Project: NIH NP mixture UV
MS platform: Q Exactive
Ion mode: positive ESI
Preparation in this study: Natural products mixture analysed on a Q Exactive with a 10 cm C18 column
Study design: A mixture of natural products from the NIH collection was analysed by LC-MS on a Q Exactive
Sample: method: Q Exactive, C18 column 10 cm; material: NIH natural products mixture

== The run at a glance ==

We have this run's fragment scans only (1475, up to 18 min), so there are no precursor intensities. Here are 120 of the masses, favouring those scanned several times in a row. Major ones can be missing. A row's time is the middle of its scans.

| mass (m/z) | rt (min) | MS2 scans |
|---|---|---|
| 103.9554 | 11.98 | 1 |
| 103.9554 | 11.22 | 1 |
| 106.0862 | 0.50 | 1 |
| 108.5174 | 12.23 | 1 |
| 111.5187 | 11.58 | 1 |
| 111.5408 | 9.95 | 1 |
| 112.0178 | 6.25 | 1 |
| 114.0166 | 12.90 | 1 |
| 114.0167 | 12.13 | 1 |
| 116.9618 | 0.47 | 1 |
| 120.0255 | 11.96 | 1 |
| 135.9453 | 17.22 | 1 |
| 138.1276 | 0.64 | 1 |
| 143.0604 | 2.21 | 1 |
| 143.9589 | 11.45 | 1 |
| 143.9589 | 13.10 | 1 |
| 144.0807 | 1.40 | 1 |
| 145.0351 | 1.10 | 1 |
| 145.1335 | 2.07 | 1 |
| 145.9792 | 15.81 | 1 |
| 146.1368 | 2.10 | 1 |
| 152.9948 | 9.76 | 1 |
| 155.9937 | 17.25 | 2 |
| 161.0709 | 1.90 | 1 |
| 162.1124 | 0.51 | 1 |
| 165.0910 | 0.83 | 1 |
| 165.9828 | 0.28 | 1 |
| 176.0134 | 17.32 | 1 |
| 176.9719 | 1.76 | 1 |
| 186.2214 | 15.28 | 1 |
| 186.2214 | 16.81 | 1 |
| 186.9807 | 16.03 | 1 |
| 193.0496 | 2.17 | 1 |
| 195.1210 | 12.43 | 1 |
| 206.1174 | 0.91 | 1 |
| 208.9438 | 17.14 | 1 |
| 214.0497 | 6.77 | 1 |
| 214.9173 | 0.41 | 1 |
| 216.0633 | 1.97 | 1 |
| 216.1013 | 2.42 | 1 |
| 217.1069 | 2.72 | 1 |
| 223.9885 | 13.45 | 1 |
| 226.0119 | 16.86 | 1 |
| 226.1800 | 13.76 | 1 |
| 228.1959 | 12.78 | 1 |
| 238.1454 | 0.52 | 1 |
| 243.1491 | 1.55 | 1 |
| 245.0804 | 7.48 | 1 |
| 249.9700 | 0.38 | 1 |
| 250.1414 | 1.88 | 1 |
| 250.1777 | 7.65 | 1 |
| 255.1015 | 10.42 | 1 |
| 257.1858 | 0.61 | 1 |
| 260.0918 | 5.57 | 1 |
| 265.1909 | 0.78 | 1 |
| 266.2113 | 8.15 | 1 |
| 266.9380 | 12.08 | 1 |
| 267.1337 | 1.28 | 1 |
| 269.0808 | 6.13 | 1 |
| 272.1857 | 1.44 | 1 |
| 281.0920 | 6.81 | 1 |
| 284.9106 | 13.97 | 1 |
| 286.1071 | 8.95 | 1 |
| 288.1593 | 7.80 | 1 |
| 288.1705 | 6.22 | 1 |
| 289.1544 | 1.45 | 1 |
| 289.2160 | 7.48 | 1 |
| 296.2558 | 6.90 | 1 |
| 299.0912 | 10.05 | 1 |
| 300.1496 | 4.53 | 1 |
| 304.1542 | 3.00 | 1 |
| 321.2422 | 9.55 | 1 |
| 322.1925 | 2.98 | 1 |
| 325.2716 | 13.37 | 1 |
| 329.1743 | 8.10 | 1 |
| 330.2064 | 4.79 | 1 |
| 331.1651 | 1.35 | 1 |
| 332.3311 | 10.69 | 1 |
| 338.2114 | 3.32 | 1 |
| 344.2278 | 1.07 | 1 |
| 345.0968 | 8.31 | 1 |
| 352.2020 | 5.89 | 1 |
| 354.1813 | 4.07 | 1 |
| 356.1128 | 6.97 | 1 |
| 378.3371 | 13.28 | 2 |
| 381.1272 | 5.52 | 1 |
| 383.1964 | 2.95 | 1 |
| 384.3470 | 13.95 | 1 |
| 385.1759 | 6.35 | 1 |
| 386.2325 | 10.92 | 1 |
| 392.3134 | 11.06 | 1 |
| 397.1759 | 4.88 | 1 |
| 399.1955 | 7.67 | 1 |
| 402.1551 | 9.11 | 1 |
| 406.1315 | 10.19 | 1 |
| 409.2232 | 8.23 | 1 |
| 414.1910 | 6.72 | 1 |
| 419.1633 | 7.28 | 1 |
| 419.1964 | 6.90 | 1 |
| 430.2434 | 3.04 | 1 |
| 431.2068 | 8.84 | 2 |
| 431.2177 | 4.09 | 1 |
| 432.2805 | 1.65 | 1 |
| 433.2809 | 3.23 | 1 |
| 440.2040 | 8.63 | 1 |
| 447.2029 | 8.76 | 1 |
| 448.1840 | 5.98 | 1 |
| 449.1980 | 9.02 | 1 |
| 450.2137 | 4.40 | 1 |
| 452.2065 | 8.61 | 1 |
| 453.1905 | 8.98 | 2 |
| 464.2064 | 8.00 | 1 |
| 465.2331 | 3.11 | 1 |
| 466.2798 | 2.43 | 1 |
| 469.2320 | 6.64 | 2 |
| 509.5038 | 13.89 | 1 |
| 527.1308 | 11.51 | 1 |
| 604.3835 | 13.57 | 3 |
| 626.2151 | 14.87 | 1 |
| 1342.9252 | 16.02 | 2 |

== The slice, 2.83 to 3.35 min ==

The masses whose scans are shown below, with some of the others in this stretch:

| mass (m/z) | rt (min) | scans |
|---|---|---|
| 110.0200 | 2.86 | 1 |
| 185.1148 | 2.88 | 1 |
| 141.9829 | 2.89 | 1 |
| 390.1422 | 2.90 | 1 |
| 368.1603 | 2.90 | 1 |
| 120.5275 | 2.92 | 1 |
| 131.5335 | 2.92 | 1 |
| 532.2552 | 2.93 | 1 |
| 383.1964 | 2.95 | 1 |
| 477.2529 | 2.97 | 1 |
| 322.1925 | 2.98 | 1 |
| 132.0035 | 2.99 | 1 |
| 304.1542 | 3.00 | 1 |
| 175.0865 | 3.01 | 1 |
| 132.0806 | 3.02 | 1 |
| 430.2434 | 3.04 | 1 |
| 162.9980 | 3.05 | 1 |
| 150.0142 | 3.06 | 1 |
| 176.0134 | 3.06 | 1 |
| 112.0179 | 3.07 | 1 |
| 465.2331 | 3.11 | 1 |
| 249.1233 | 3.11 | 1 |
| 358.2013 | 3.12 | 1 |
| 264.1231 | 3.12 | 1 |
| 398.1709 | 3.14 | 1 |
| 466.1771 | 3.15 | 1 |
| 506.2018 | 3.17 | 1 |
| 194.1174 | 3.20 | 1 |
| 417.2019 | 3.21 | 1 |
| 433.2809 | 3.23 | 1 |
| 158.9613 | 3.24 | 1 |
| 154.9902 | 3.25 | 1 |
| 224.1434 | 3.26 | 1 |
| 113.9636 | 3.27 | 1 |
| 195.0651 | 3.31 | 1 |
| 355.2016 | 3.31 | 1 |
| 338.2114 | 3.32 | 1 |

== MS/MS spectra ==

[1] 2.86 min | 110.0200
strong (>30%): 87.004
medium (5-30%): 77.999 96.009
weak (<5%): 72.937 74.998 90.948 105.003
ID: Likely inorganic or metal-containing ion. Estimated probability 0.92.

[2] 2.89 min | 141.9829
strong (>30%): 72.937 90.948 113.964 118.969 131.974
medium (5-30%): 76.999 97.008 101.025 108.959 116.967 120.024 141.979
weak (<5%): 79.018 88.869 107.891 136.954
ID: Likely inorganic or metal-containing ion. Estimated probability 0.80.

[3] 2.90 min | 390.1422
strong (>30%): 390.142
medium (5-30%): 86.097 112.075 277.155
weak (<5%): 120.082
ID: Likely CC(NC(=O)C1Cc2ccccc2CN1)C(=O)Nc1ccc2c(c1)OCO2 or a close isomer (C20H21N3O4, [M+Na]+). Estimated probability 0.79. Likely class: Carboxylic acids and derivatives. This ion alone may not settle the call.
Peaks:
  86.097 = C5H12N+
  112.075 = C6H10NO+
  390.142 = C20H21N3NaO4+ (precursor)

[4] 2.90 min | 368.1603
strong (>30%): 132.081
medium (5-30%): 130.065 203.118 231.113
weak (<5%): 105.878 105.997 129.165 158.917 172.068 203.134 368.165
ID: Appears at about the same time as scan 3, and the two masses fit one molecule, C20H21N3O4, as [M+Na]+ there and [M+H]+ here. Likely CC(NC(=O)C1Cc2ccccc2CN1)C(=O)Nc1ccc2c(c1)OCO2 or a close isomer (C20H21N3O4, [M+H]+). Estimated probability 0.82. Likely class: Carboxylic acids and derivatives.
Peaks:
  130.065 = C9H8N+
  132.081 = C9H10N+
  203.118 = C12H15N2O+ loss of C8H7NO3
  231.113 = C13H15N2O2+ loss of C7H7NO2

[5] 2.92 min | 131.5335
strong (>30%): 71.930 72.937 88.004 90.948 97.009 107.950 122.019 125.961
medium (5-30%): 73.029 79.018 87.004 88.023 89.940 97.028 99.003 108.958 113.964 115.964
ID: Likely inorganic or metal-containing ion. Estimated probability 0.80.

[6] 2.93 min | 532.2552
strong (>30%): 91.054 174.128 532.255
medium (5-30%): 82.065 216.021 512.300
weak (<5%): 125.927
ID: No confident formula. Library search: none.

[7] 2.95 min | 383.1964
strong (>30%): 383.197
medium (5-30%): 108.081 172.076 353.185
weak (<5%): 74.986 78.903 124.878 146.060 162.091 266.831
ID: Likely formula C22H26N2O4 ([M+H]+, ion C22H27N2O4+). Estimated probability 0.93.
Structure candidates for C22H26N2O4 [M+H]+, most likely first:
  Akuammine, CC=C1CN2CCC34c5cc(O)ccc5N(C)C35OCC4(C(=O)OC)C1CC25 (37%)
  CC=C1CN2C3CC45c6cc(OC)ccc6N(C)C4(O3)C2CC1C5C(=O)OC (7%)
  CC=C1CN2CCC34Cc5cc(O)ccc5NC35OCC4(C(=O)OC)C1CC25 (in silico) (3%)
  CC=C1C=CC2N(CCC34c5cc(O)ccc5N(C)C23OCC4C(=O)OC)C1 (in silico) (3%)
  not listed (50%)
Peaks:
  108.081 = C7H10N+
  146.060 = C9H8NO+
  162.091 = C10H12NO+
  172.076 = C11H10NO+
  353.185 = C21H25N2O3+ loss of CH2O
  383.197 = C22H27N2O4+ (precursor)

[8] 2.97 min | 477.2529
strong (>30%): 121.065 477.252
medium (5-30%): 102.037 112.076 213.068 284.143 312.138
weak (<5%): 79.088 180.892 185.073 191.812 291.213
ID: Likely formula C24H36N4O4S ([M+H]+, ion C24H37N4O4S+). Estimated probability 0.75. Likely class: Carboxylic acids and derivatives.
Peaks:
  102.037 = C4H8NS+
  112.076 = C6H10NO+
  121.065 = C8H9O+
  213.068 = C9H13N2O2S+
  312.138 = C14H22N3O3S+ loss of C10H15NO
  477.252 = C24H37N4O4S+ (precursor)

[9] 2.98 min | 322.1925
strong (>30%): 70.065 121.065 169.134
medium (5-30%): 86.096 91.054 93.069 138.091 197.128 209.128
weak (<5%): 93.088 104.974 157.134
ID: No confident formula. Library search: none.

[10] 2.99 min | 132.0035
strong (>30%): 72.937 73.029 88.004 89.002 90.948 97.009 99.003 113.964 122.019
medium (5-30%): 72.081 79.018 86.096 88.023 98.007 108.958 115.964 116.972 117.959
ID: No confident formula. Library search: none.

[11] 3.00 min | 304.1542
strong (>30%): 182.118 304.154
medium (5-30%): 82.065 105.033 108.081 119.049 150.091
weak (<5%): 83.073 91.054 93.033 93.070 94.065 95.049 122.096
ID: [M+H]+ of Cocaine (C17H21NO4); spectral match. COC(=O)C1C(OC(=O)c2ccccc2)CC2CCC1N2C No standard was run, so an isomer is possible. Belongs to Benzenoids > Benzene and substituted derivatives.
Peaks:
  82.065 = C5H8N+
  91.054 = C7H7+
  93.033 = C6H5O+
  93.070 = C7H9+
  94.065 = C6H8N+
  95.049 = C6H7O+
  105.033 = C7H5O+ benzoyl
  108.081 = C7H10N+ loss of C10H12O4
  119.049 = C8H7O+ loss of C9H15NO3
  122.096 = C8H12N+ loss of C9H10O4
  150.091 = C9H12NO+ loss of C8H10O3
  182.118 = C10H16NO2+ loss of C7H6O2
  304.154 = C17H22NO4+ (precursor)

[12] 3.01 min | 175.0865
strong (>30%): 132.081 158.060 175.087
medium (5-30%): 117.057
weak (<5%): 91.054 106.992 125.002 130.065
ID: [M+H]+ of C10H10N2O; best candidate, uncertain: 1-methyl-1H-indole-3-carboxamide, Cn1cc(C(N)=O)c2ccccc21. Estimated probability 0.62. Likely class: Indoles and derivatives.
Structure candidates for C10H10N2O [M+H]+, most likely first:
  1-methyl-1H-indole-3-carboxamide, Cn1cc(C(N)=O)c2ccccc21 (62%)
  not listed (38%)
Peaks:
  132.081 = C9H10N+ loss of HNCO
  158.060 = C10H8NO+ loss of NH3
  175.087 = C10H11N2O+ (precursor)

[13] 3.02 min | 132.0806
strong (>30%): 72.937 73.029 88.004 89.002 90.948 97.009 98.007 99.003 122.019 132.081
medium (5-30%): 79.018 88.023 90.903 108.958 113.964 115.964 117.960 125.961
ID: Best ion formula, uncertain: C9H10N+. May be an in-source fragment. Much of the strong signal is not assigned to this ion.

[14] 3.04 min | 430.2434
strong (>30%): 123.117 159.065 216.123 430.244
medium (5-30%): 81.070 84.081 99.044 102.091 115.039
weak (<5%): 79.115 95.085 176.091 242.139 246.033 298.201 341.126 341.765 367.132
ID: The ion is C21H36NO8+. Estimated probability 0.99. Likely class: Carboxylic acids and derivatives.
Peaks:
  81.070 = C6H9+
  84.081 = C5H10N+
  99.044 = C5H7O2+
  102.091 = C5H12NO+
  115.039 = C5H7O3+
  123.117 = C9H15+
  159.065 = C7H11O4+
  216.123 = C10H18NO4+
  242.139 = C12H20NO4+ loss of C9H16O4
  430.244 = C21H36NO8+ (precursor)

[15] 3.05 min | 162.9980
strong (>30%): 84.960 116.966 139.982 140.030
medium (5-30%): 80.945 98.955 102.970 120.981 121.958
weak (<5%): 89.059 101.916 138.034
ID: Likely inorganic or metal-containing ion. Estimated probability 0.80.

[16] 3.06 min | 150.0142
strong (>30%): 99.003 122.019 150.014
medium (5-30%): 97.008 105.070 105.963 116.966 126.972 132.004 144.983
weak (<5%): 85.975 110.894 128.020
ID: Mass differences fit H2O to 132.004, CO to 122.019. No confident formula. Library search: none.

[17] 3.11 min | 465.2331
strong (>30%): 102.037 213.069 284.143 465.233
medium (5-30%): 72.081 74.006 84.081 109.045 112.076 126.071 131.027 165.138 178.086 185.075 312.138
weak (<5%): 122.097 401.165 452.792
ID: No confident formula. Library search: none.

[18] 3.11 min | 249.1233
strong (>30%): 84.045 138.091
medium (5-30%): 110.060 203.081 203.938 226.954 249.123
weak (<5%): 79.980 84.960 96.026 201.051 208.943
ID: Likely formula C13H16N2O3 ([M+H]+, ion C13H17N2O3+). Estimated probability 0.91.
Structure candidates for C13H16N2O3 [M+H]+, most likely first:
  N-(2-ethoxyphenyl)-5-oxopyrrolidine-2-carboxamide, CCOc1ccccc1NC(=O)C1CCC(=O)N1 (42%)
  N-(4-ethoxyphenyl)-5-oxopyrrolidine-2-carboxamide, CCOc1ccc(NC(=O)C2CCC(=O)N2)cc1 (20%)
  N-[2-(4-hydroxyphenyl)ethyl]-5-oxopyrrolidine-2-carboxamide, O=C1CCC(C(=O)NCCc2ccc(O)cc2)N1 (4%)
  not listed (34%)
Peaks:
  84.045 = C4H6NO+ loss of C9H11NO2
  110.060 = C6H8NO+ loss of C7H9NO2
  138.091 = C8H12NO+ loss of C5H5NO2
  203.081 = C11H11N2O2+ loss of C2H6O
  249.123 = C13H17N2O3+ (precursor)

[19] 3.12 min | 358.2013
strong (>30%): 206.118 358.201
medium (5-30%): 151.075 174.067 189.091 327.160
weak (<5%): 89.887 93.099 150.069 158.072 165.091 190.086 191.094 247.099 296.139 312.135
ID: [M+H]+ of Laudanosine (C21H27NO4); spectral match. c1(OC)cc2c(cc1OC)CCN(C)C2Cc1ccc(OC)c(OC)c1. Compound class: Isoquinolines and derivatives.
Peaks:
  151.075 = C9H11O2+
  165.091 = C10H13O2+ loss of C11H15NO2
  189.091 = C12H13O2+ loss of C9H15NO2
  206.118 = C12H16NO2+ loss of C9H12O2
  358.201 = C21H28NO4+ (precursor)

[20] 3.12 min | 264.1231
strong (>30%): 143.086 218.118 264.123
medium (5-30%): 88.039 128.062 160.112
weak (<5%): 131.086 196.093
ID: Likely formula C14H17NO4 ([M+H]+, ion C14H18NO4+). Estimated probability 0.95.
Peaks:
  88.039 = C3H6NO2+ loss of C11H12O2
  131.086 = C10H11+ loss of C4H7NO4
  143.086 = C11H11+ loss of C3H7NO4
  160.112 = C11H14N+ loss of C3H4O4
  218.118 = C13H16NO2+ loss of CH2O2
  264.123 = C14H18NO4+ (precursor)

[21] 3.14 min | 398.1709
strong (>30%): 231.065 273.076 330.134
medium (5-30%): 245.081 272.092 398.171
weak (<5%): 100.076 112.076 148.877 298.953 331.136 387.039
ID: Likely formula C21H23N3O5 ([M+H]+, ion C21H24N3O5+). Estimated probability 0.99.
Peaks:
  231.065 = C13H11O4+ loss of C8H13N3O
  245.081 = C14H13O4+ loss of C7H11N3O
  272.092 = C15H14NO4+ loss of C6H10N2O
  273.076 = C15H13O5+ loss of C6H11N3
  330.134 = C18H20NO5+ loss of C3H4N2
  398.171 = C21H24N3O5+ (precursor)

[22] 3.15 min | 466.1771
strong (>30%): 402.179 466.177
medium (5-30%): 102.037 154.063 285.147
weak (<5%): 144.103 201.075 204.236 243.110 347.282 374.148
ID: Candidate ion formulas, none certain: C23H29N3NaO4S+, score 0.19. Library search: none.

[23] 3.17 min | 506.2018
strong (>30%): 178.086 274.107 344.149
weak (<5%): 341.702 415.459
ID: Likely Alangiside, C=CC1C(OC2OC(CO)C(O)C(O)C2O)OC=C2C(=O)N3CCc4cc(OC)c(O)cc4C3CC21 or a close isomer (C25H31NO10, [M+H]+). Estimated probability 0.78.
Structure candidates for C25H31NO10 [M+H]+, most likely first:
  Alangiside, C=CC1C(OC2OC(CO)C(O)C(O)C2O)OC=C2C(=O)N3CCc4cc(OC)c(O)cc4C3CC21 (35%)
  C=CC1C(OC2OC(CO)C(O)C(O)C2O)OC=C2C(=O)N3CCc4ccc(OC)c(O)c4C3CC21 (4%)
  C=CC1C(OC2OC(CO)C(O)C(O)C2O)OC=C2C(=O)N3CCc4cc(O)c(OC)cc4C3CC21 (3%)
  not listed (58%)
Peaks:
  178.086 = C10H12NO2+
  274.107 = C15H16NO4+
  344.149 = C19H22NO5+ loss of C6H10O5

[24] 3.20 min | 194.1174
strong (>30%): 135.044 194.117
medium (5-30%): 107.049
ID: The ion is C11H16NO2+. Estimated probability 0.99.
Peaks:
  107.049 = C7H7O+ loss of C4H9NO
  135.044 = C8H7O2+ loss of C3H9N
  194.117 = C11H16NO2+ (precursor)

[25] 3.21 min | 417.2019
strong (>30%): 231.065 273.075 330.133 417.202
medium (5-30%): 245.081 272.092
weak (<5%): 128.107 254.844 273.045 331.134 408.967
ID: Likely formula C22H28N2O6 ([M+H]+, ion C22H29N2O6+). Estimated probability 0.99.
Peaks:
  128.107 = C7H14NO+
  231.065 = C13H11O4+ loss of C9H18N2O2
  245.081 = C14H13O4+ loss of C8H16N2O2
  272.092 = C15H14NO4+ loss of C7H15NO2
  273.075 = C15H13O5+ loss of C7H16N2O
  330.133 = C18H20NO5+ loss of C4H9NO
  417.202 = C22H29N2O6+ (precursor)

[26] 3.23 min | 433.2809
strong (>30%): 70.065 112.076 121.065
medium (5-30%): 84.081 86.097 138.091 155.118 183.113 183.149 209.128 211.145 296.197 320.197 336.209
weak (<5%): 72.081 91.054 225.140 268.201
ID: Level 3: C23H36N4O4 | [M+H]+ | COc1ccccc1CNC(=O)C(C)NC(=O)C1CCN(C(=O)C(N)CC(C)C)CC1 or isomer. Compound class: Carboxylic acids and derivatives.
Peaks:
  112.076 = C6H10NO+
  121.065 = C8H9O+
  138.091 = C8H12NO+
  155.118 = C8H15N2O+
  183.113 = C9H15N2O2+
  209.128 = C11H17N2O2+
  268.201 = C14H26N3O2+ loss of C9H11NO2
  296.197 = C15H26N3O3+ loss of C8H11NO
  320.197 = C17H26N3O3+ loss of C6H11NO

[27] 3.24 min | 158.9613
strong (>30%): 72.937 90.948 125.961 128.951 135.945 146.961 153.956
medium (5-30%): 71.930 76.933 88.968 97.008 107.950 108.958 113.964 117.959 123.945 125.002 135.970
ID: Likely salt cluster ion. Estimated probability 0.80.

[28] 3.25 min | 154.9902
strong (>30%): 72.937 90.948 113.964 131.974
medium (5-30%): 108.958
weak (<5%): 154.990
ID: Likely inorganic or metal-containing ion. Estimated probability 0.80.

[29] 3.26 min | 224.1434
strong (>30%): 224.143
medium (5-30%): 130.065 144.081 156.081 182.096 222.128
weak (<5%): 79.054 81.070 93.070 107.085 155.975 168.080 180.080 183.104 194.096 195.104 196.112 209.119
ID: Likely formula C16H17N ([M+H]+, ion C16H18N+). Estimated probability 0.75.
Peaks:
  79.054 = C6H7+ loss of C10H11N
  81.070 = C6H9+ loss of C10H9N
  93.070 = C7H9+ loss of C9H9N
  107.085 = C8H11+ loss of C8H7N
  130.065 = C9H8N+ loss of C7H10
  144.081 = C10H10N+ loss of C6H8
  156.081 = C11H10N+ loss of C5H8
  168.080 = C12H10N+ loss of C4H8
  180.080 = C13H10N+ loss of C3H8
  182.096 = C13H12N+ loss of C3H6
  183.104 = C13H13N+•
  194.096 = C14H12N+ loss of C2H6
  195.104 = C14H13N+•
  196.112 = C14H14N+ loss of C2H4
  209.119 = C15H15N+•
  224.143 = C16H18N+ (precursor)

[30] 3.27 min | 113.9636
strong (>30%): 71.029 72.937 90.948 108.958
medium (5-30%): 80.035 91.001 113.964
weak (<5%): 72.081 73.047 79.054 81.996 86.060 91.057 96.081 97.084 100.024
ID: Reads as iron adduct ion (FeC2H4NO+). Estimated probability 0.97.

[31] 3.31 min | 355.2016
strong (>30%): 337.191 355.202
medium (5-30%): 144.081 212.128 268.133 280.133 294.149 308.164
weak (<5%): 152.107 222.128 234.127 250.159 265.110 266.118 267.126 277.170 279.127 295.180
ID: Level 2: Vincamine | C21H26N2O3 | [M+H]+ | CCC12CCCN3CCc4c(n(c5ccccc45)C(O)(C(=O)OC)C1)C32. (Alkaloids and derivatives > Eburnan-type alkaloids).
Peaks:
  144.081 = C10H10N+
  152.107 = C9H14NO+
  212.128 = C11H18NO3+ loss of C10H9N
  222.128 = C16H16N+ loss of C5H11NO3
  234.127 = C17H16N+ loss of C4H11NO3
  250.159 = C18H20N+ loss of C3H7NO3
  266.118 = C17H16NO2+ loss of C4H11NO
  268.133 = C17H18NO2+ loss of C4H9NO
  277.170 = C19H21N2+ loss of C2H6O3
  280.133 = C18H18NO2+ loss of C3H9NO
  294.149 = C19H20NO2+ loss of C2H7NO
  295.180 = C19H23N2O+ loss of C2H4O2
  308.164 = C20H22NO2+ loss of CH5NO
  337.191 = C21H25N2O2+ loss of H2O
  355.202 = C21H27N2O3+ (precursor)

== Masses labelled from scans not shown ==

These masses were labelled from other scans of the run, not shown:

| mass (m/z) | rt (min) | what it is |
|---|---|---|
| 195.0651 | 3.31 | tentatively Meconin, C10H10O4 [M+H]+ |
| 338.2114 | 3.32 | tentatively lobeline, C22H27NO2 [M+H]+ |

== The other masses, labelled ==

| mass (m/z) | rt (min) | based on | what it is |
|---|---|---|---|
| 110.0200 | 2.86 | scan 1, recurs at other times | probably an inorganic or metal-containing ion (perhaps background, or a peak's tail) |
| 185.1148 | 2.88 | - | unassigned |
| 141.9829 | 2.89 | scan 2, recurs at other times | probably an inorganic or metal-containing ion (perhaps background, or a peak's tail) |
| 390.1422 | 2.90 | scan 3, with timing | probably [M+Na]+ of the molecule that gives 368.1603 (C20H21N3O4) |
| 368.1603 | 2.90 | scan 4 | likely CC(NC(=O)C1Cc2ccccc2CN1)C(=O)Nc1ccc2c(c1)OCO2 or an isomer, C20H21N3O4 [M+H]+ |
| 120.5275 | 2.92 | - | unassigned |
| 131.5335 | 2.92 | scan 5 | probably an inorganic or metal-containing ion |
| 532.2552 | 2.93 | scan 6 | unassigned |
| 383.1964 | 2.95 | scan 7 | probably C22H26N2O4 [M+H]+ |
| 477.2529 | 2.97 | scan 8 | probably C24H36N4O4S [M+H]+ |
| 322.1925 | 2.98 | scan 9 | unassigned |
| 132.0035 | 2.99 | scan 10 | unassigned |
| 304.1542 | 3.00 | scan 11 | putatively Cocaine, C17H21NO4 [M+H]+ |
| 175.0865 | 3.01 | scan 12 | tentatively 1-methyl-1H-indole-3-carboxamide, C10H10N2O [M+H]+ |
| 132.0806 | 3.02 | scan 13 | tentatively C9H10N+ (the spectrum may be mixed) |
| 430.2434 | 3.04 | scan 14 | C21H36NO8+ |
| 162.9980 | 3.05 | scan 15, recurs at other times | probably an inorganic or metal-containing ion (perhaps background, or a peak's tail) |
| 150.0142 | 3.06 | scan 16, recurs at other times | unassigned (perhaps background, or a peak's tail) |
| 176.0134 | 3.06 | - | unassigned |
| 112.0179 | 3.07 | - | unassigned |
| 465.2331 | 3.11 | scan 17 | unassigned |
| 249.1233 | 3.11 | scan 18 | probably C13H16N2O3 [M+H]+ |
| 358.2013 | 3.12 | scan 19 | putatively Laudanosine, C21H27NO4 [M+H]+ |
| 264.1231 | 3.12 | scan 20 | probably C14H17NO4 [M+H]+ |
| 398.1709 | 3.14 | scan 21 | probably C21H23N3O5 [M+H]+ |
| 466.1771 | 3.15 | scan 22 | unassigned |
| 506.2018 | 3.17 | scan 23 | likely Alangiside or an isomer, C25H31NO10 [M+H]+ |
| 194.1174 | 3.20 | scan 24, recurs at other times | C11H16NO2+ (perhaps background, or a peak's tail) |
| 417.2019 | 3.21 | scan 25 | probably C22H28N2O6 [M+H]+ |
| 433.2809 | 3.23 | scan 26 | tentatively COc1ccccc1CNC(=O)C(C)NC(=O)C1CCN(C(=O)C(N)CC(C)C)CC1 or an isomer, C23H36N4O4 [M+H]+ |
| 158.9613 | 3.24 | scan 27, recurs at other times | probably a salt cluster ion (perhaps background, or a peak's tail) |
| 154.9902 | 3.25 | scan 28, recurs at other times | probably an inorganic or metal-containing ion (perhaps background, or a peak's tail) |
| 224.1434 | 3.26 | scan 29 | probably C16H17N [M+H]+ |
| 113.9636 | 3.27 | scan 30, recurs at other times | probably an iron adduct ion (perhaps background, or a peak's tail) |
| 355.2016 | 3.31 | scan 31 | putatively Vincamine, C21H26N2O3 [M+H]+ |

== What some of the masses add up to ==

- At 2.90 min, 2 masses probably come from one molecule, likely CC(NC(=O)C1Cc2ccccc2CN1)C(=O)Nc1ccc2c(c1)OCO2 or an isomer (C20H21N3O4): 368.1603 [M+H]+ and 390.1422 [M+Na]+.